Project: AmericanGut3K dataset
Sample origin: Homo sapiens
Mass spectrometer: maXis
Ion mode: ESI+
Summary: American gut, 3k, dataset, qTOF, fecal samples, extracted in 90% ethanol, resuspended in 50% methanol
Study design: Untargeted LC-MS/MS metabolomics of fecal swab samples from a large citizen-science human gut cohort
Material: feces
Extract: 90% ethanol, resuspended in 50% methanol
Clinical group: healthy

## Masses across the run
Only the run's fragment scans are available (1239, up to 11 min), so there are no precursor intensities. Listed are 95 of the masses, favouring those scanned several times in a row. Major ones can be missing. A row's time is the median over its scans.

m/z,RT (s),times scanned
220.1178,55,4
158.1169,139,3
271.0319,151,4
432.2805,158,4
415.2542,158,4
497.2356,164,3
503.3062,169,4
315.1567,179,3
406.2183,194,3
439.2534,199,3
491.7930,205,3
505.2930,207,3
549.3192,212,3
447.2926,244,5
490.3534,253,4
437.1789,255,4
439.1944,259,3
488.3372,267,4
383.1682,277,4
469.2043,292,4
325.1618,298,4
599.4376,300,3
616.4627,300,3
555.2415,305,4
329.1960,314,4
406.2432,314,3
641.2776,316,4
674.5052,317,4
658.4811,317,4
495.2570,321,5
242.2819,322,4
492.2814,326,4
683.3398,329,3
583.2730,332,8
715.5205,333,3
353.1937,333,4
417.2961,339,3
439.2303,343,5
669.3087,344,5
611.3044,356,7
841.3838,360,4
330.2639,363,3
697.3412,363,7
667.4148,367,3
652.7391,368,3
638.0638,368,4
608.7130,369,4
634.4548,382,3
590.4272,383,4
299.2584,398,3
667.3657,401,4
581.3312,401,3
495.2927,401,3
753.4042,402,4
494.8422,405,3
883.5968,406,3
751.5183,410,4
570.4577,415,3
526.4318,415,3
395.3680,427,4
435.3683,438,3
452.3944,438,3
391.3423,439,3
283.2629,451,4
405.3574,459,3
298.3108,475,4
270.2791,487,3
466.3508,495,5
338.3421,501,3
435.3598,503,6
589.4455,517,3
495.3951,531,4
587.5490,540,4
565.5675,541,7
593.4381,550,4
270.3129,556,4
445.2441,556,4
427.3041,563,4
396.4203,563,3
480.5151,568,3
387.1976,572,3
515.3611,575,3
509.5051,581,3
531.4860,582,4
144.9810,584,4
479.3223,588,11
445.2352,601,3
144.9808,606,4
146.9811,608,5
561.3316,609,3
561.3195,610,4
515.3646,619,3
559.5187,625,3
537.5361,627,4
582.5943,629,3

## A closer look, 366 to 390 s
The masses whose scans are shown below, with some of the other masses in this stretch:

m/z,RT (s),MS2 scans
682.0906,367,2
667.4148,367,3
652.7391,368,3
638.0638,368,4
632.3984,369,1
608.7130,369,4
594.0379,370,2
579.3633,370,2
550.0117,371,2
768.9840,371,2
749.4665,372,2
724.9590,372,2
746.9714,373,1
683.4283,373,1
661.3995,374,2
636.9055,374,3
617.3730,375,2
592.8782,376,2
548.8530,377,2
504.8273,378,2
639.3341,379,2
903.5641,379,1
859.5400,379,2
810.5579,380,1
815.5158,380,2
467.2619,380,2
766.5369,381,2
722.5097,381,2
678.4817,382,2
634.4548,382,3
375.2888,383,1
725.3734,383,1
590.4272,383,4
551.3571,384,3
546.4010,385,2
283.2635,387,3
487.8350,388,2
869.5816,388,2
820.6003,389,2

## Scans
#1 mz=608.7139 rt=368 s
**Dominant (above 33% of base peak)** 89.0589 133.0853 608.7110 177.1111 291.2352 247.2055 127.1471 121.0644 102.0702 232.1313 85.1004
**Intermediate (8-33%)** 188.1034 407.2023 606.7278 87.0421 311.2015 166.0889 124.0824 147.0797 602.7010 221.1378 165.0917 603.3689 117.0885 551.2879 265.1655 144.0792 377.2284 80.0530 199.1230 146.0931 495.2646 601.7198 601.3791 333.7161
Low-mass fragments fit 165.0917 C10H13O2+, 127.1471 C9H19+, 89.0589 C4H9O2+, 85.1004 C6H13+. No formula scored well. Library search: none.

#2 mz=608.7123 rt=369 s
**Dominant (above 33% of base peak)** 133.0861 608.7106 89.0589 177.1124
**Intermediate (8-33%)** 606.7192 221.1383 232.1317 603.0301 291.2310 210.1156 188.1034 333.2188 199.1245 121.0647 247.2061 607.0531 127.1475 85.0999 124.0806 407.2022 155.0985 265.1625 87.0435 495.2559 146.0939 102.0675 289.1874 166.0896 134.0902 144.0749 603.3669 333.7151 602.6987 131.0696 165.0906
Low-mass fragments fit 133.0861 C6H13O3+, 127.1475 C9H19+, 89.0589 C4H9O2+, 87.0435 C4H7O2+. No formula scored well. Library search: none.

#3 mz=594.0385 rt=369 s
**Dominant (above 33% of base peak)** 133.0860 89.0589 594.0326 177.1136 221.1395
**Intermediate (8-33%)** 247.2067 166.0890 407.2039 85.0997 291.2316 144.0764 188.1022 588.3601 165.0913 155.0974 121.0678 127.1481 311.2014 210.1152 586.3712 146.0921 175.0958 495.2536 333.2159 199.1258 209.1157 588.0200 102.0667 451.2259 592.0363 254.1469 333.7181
Low-mass fragments fit 133.0860 C6H13O3+, 127.1481 C9H19+, 89.0589 C4H9O2+. No formula scored well. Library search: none.

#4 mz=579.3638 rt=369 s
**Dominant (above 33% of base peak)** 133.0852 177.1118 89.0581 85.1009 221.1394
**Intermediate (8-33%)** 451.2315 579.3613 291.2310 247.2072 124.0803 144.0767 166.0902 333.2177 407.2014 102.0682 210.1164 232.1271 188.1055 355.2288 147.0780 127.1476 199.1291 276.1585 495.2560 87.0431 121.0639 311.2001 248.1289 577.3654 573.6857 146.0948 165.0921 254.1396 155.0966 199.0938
Low-mass fragments fit 127.1476 C9H19+, 87.0431 C4H7O2+, 85.1009 C6H13+. No formula scored well. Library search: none.

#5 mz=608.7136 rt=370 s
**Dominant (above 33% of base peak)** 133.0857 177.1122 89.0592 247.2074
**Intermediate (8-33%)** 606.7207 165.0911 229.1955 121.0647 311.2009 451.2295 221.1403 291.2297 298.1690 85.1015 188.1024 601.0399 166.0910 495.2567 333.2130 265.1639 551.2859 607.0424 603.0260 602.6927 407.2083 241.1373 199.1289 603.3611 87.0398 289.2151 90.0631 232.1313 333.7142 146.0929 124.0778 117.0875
Low-mass fragments fit 89.0592 C4H9O2+, 85.1015 C6H13+. No formula scored well. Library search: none.

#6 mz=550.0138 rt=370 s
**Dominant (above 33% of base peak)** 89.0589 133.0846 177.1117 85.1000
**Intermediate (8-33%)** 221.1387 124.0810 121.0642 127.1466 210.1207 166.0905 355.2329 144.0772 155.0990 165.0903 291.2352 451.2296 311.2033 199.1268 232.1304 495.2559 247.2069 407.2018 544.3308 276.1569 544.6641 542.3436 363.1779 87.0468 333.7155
Low-mass fragments fit 89.0589 C4H9O2+, 85.1000 C6H13+. No formula scored well. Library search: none.

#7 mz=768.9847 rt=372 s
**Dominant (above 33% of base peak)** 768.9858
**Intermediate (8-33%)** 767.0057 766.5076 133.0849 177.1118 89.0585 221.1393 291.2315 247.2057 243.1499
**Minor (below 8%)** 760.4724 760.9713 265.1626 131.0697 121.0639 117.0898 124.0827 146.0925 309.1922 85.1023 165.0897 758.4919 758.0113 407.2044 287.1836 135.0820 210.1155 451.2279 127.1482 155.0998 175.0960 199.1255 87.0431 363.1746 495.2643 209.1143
Low-mass fragments fit 127.1482 C9H19+, 89.0585 C4H9O2+, 87.0431 C4H7O2+. No formula scored well. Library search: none.

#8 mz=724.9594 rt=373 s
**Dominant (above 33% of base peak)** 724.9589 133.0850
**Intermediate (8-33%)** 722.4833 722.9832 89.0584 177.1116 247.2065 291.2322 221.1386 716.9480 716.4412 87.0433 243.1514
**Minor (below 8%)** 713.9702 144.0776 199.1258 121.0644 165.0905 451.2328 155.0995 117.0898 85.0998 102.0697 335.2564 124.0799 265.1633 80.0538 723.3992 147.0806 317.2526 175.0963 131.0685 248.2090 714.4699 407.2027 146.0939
Low-mass fragments fit 87.0433 C4H7O2+. No formula scored well. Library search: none.

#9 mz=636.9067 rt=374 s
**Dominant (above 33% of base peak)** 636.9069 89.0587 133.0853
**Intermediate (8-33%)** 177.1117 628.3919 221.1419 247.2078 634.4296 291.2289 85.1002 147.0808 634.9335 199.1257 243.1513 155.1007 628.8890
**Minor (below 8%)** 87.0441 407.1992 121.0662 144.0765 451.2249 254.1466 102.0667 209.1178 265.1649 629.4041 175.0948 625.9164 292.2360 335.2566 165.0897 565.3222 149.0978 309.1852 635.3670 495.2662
Low-mass fragments fit 89.0587 C4H9O2+, 87.0441 C4H7O2+, 85.1002 C6H13+. No formula scored well. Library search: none.

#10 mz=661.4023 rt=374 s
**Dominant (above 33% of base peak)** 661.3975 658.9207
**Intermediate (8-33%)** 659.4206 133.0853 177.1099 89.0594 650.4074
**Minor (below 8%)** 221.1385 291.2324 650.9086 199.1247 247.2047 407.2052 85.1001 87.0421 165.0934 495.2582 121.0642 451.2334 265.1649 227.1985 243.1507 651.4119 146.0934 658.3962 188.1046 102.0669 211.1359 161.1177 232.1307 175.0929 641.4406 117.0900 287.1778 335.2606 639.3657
Ion formula probably C30H61O15+.

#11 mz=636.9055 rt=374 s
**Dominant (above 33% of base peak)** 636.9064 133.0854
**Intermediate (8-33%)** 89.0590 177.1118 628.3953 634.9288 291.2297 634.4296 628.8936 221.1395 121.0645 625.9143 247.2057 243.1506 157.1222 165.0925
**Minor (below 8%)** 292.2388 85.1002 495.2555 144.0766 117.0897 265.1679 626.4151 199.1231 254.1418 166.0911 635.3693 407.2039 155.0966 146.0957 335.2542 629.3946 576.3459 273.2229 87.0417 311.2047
Low-mass fragments fit 146.0957 C10H12N+, 89.0590 C4H9O2+, 85.1002 C6H13+. No formula scored well. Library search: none.

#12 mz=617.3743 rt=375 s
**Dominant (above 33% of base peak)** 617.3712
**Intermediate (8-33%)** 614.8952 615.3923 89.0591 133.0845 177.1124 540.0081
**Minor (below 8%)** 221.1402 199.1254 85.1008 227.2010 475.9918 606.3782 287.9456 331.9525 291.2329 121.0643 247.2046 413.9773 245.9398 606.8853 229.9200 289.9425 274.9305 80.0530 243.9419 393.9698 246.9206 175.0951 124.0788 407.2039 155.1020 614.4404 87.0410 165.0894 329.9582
Low-mass fragments fit 89.0591 C4H9O2+, 85.1008 C6H13+. No formula scored well. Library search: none.

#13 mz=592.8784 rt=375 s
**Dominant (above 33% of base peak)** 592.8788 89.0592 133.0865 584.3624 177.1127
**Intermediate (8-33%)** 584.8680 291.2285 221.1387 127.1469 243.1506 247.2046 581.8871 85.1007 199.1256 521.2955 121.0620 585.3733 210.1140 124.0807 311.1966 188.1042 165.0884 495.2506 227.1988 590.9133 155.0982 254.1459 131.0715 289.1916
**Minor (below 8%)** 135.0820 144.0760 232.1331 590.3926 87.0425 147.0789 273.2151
Low-mass fragments fit 144.0760 C5H10N3O2+, 133.0865 C6H13O3+, 127.1469 C9H19+, 89.0592 C4H9O2+, 85.1007 C6H13+. No formula scored well. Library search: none.

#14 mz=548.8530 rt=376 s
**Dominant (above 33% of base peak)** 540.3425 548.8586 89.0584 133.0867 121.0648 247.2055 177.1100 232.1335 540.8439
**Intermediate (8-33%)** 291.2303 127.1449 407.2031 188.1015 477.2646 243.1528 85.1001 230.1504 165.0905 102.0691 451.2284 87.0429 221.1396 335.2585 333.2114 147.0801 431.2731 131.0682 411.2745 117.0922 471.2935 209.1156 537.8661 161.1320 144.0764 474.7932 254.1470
Low-mass fragments fit 161.1320 C12H17+, 121.0648 C8H9O+, 87.0429 C4H7O2+, 85.1001 C6H13+. No formula scored well. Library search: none.

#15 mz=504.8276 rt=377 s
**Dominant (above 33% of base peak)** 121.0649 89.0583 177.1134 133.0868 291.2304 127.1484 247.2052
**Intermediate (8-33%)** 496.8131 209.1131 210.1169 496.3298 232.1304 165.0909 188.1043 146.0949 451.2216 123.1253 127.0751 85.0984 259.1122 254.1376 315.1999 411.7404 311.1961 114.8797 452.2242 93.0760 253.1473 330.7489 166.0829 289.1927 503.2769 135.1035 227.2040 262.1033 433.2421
Low-mass fragments fit 127.1484 C9H19+, 121.0649 C8H9O+. No formula scored well. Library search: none.

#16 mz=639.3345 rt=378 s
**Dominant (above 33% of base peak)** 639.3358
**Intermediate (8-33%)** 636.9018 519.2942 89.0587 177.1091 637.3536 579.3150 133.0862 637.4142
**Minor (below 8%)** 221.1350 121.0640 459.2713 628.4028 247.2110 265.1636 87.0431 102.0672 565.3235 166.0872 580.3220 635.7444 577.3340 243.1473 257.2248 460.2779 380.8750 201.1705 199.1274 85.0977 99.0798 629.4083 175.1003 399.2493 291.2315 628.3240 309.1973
Ion formula probably C31H52NaO12+. A better scan would help confirm this.

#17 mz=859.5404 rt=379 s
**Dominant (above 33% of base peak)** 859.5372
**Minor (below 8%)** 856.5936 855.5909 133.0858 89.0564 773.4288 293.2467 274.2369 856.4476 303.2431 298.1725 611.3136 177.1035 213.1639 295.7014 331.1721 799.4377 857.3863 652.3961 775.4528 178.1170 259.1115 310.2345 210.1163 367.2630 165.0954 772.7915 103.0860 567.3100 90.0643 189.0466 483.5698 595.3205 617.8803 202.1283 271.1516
Ion formula probably C43H80NaO15+. A better scan would help confirm this.

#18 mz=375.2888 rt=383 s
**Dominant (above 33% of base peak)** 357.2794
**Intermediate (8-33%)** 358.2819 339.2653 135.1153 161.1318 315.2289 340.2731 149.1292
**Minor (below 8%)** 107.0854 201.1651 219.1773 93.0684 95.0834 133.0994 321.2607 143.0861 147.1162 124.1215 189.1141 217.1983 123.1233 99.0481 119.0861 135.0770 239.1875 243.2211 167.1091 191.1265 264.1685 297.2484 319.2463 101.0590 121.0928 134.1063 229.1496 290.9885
The ion is C24H39O3+. Class: Steroids and steroid derivatives. A better scan would help confirm this.
Fragment ions:
357.2794 C24H37O2+ loss of H2O
161.1318 C12H17+
147.1162 C11H15+
143.0861 C11H11+
119.0861 C9H11+
107.0854 C8H11+
101.0590 C5H9O2+

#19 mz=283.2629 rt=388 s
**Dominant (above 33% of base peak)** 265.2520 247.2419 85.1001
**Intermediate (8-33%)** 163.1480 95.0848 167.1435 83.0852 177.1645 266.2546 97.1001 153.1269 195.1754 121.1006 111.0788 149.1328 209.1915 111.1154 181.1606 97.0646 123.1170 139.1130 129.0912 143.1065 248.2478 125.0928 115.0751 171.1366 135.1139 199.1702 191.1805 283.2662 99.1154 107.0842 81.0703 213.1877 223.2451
The ion is C18H35O2+.
Fragment ions:
265.2520 C18H33O+ loss of H2O
247.2419 C18H31+ loss of 2 H2O
171.1366 C10H19O2+
167.1435 C11H19O+
153.1269 C10H17O+
149.1328 C11H17+
143.1065 C8H15O2+
129.0912 C7H13O2+
123.1170 C9H15+
121.1006 C9H13+
115.0751 C6H11O2+
97.1001 C7H13+
97.0646 C6H9O+
95.0848 C7H11+
85.1001 C6H13+
83.0852 C6H11+
81.0703 C6H9+

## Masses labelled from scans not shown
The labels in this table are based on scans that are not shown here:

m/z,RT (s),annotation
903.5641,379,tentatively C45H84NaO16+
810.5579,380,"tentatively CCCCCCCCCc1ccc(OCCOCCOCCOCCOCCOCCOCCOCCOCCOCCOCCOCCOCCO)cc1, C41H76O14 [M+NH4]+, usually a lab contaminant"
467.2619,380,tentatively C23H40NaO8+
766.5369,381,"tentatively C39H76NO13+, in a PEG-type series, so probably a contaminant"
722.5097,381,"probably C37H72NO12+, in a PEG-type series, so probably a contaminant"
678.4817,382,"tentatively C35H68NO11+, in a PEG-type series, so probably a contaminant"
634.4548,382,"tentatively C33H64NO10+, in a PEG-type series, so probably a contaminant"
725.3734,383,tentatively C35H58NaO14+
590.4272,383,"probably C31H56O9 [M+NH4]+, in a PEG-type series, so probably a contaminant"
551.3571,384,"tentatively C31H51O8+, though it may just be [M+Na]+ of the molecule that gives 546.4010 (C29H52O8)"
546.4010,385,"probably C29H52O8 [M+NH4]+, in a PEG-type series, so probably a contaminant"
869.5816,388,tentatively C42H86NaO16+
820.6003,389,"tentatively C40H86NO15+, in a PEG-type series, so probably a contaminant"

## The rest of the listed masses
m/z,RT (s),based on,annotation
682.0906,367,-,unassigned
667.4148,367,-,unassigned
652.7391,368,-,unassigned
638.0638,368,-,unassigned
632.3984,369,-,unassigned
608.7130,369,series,"likely a PEG-type polymer or detergent, one of a series with steps of C2H4O"
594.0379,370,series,"likely a PEG-type polymer or detergent, one of a series with steps of C2H4O"
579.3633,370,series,"likely a PEG-type polymer or detergent, one of a series with steps of C2H4O"
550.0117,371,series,"likely a PEG-type polymer or detergent, one of a series with steps of C2H4O"
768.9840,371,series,"likely a PEG-type polymer or detergent, one of a series with steps of C2H4O"
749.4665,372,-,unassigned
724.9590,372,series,"likely a PEG-type polymer or detergent, one of a series with steps of C2H4O"
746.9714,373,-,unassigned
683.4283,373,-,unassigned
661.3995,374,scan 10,tentatively C30H61O15+
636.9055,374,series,"likely a PEG-type polymer or detergent, one of a series with steps of C2H4O"
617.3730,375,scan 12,unassigned
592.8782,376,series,"likely a PEG-type polymer or detergent, one of a series with steps of C2H4O"
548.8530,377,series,"likely a PEG-type polymer or detergent, one of a series with steps of C2H4O"
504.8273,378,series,"likely a PEG-type polymer or detergent, one of a series with steps of C2H4O"
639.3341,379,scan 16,tentatively C31H52NaO12+
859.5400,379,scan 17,tentatively C43H80NaO15+
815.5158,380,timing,"probably [M+Na]+ of the molecule that gives 810.5579 (C41H76O14), usually a lab contaminant"
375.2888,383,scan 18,probably C24H39O3+
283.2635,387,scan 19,C18H35O2+
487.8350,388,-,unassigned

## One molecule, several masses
- At 380 s, 2 masses probably come from one molecule, tentatively CCCCCCCCCc1ccc(OCCOCCOCCOCCOCCOCCOCCOCCOCCOCCOCCOCCOCCO)cc1 (C41H76O14), usually a lab contaminant: 810.5579 [M+NH4]+ and 815.5158 [M+Na]+.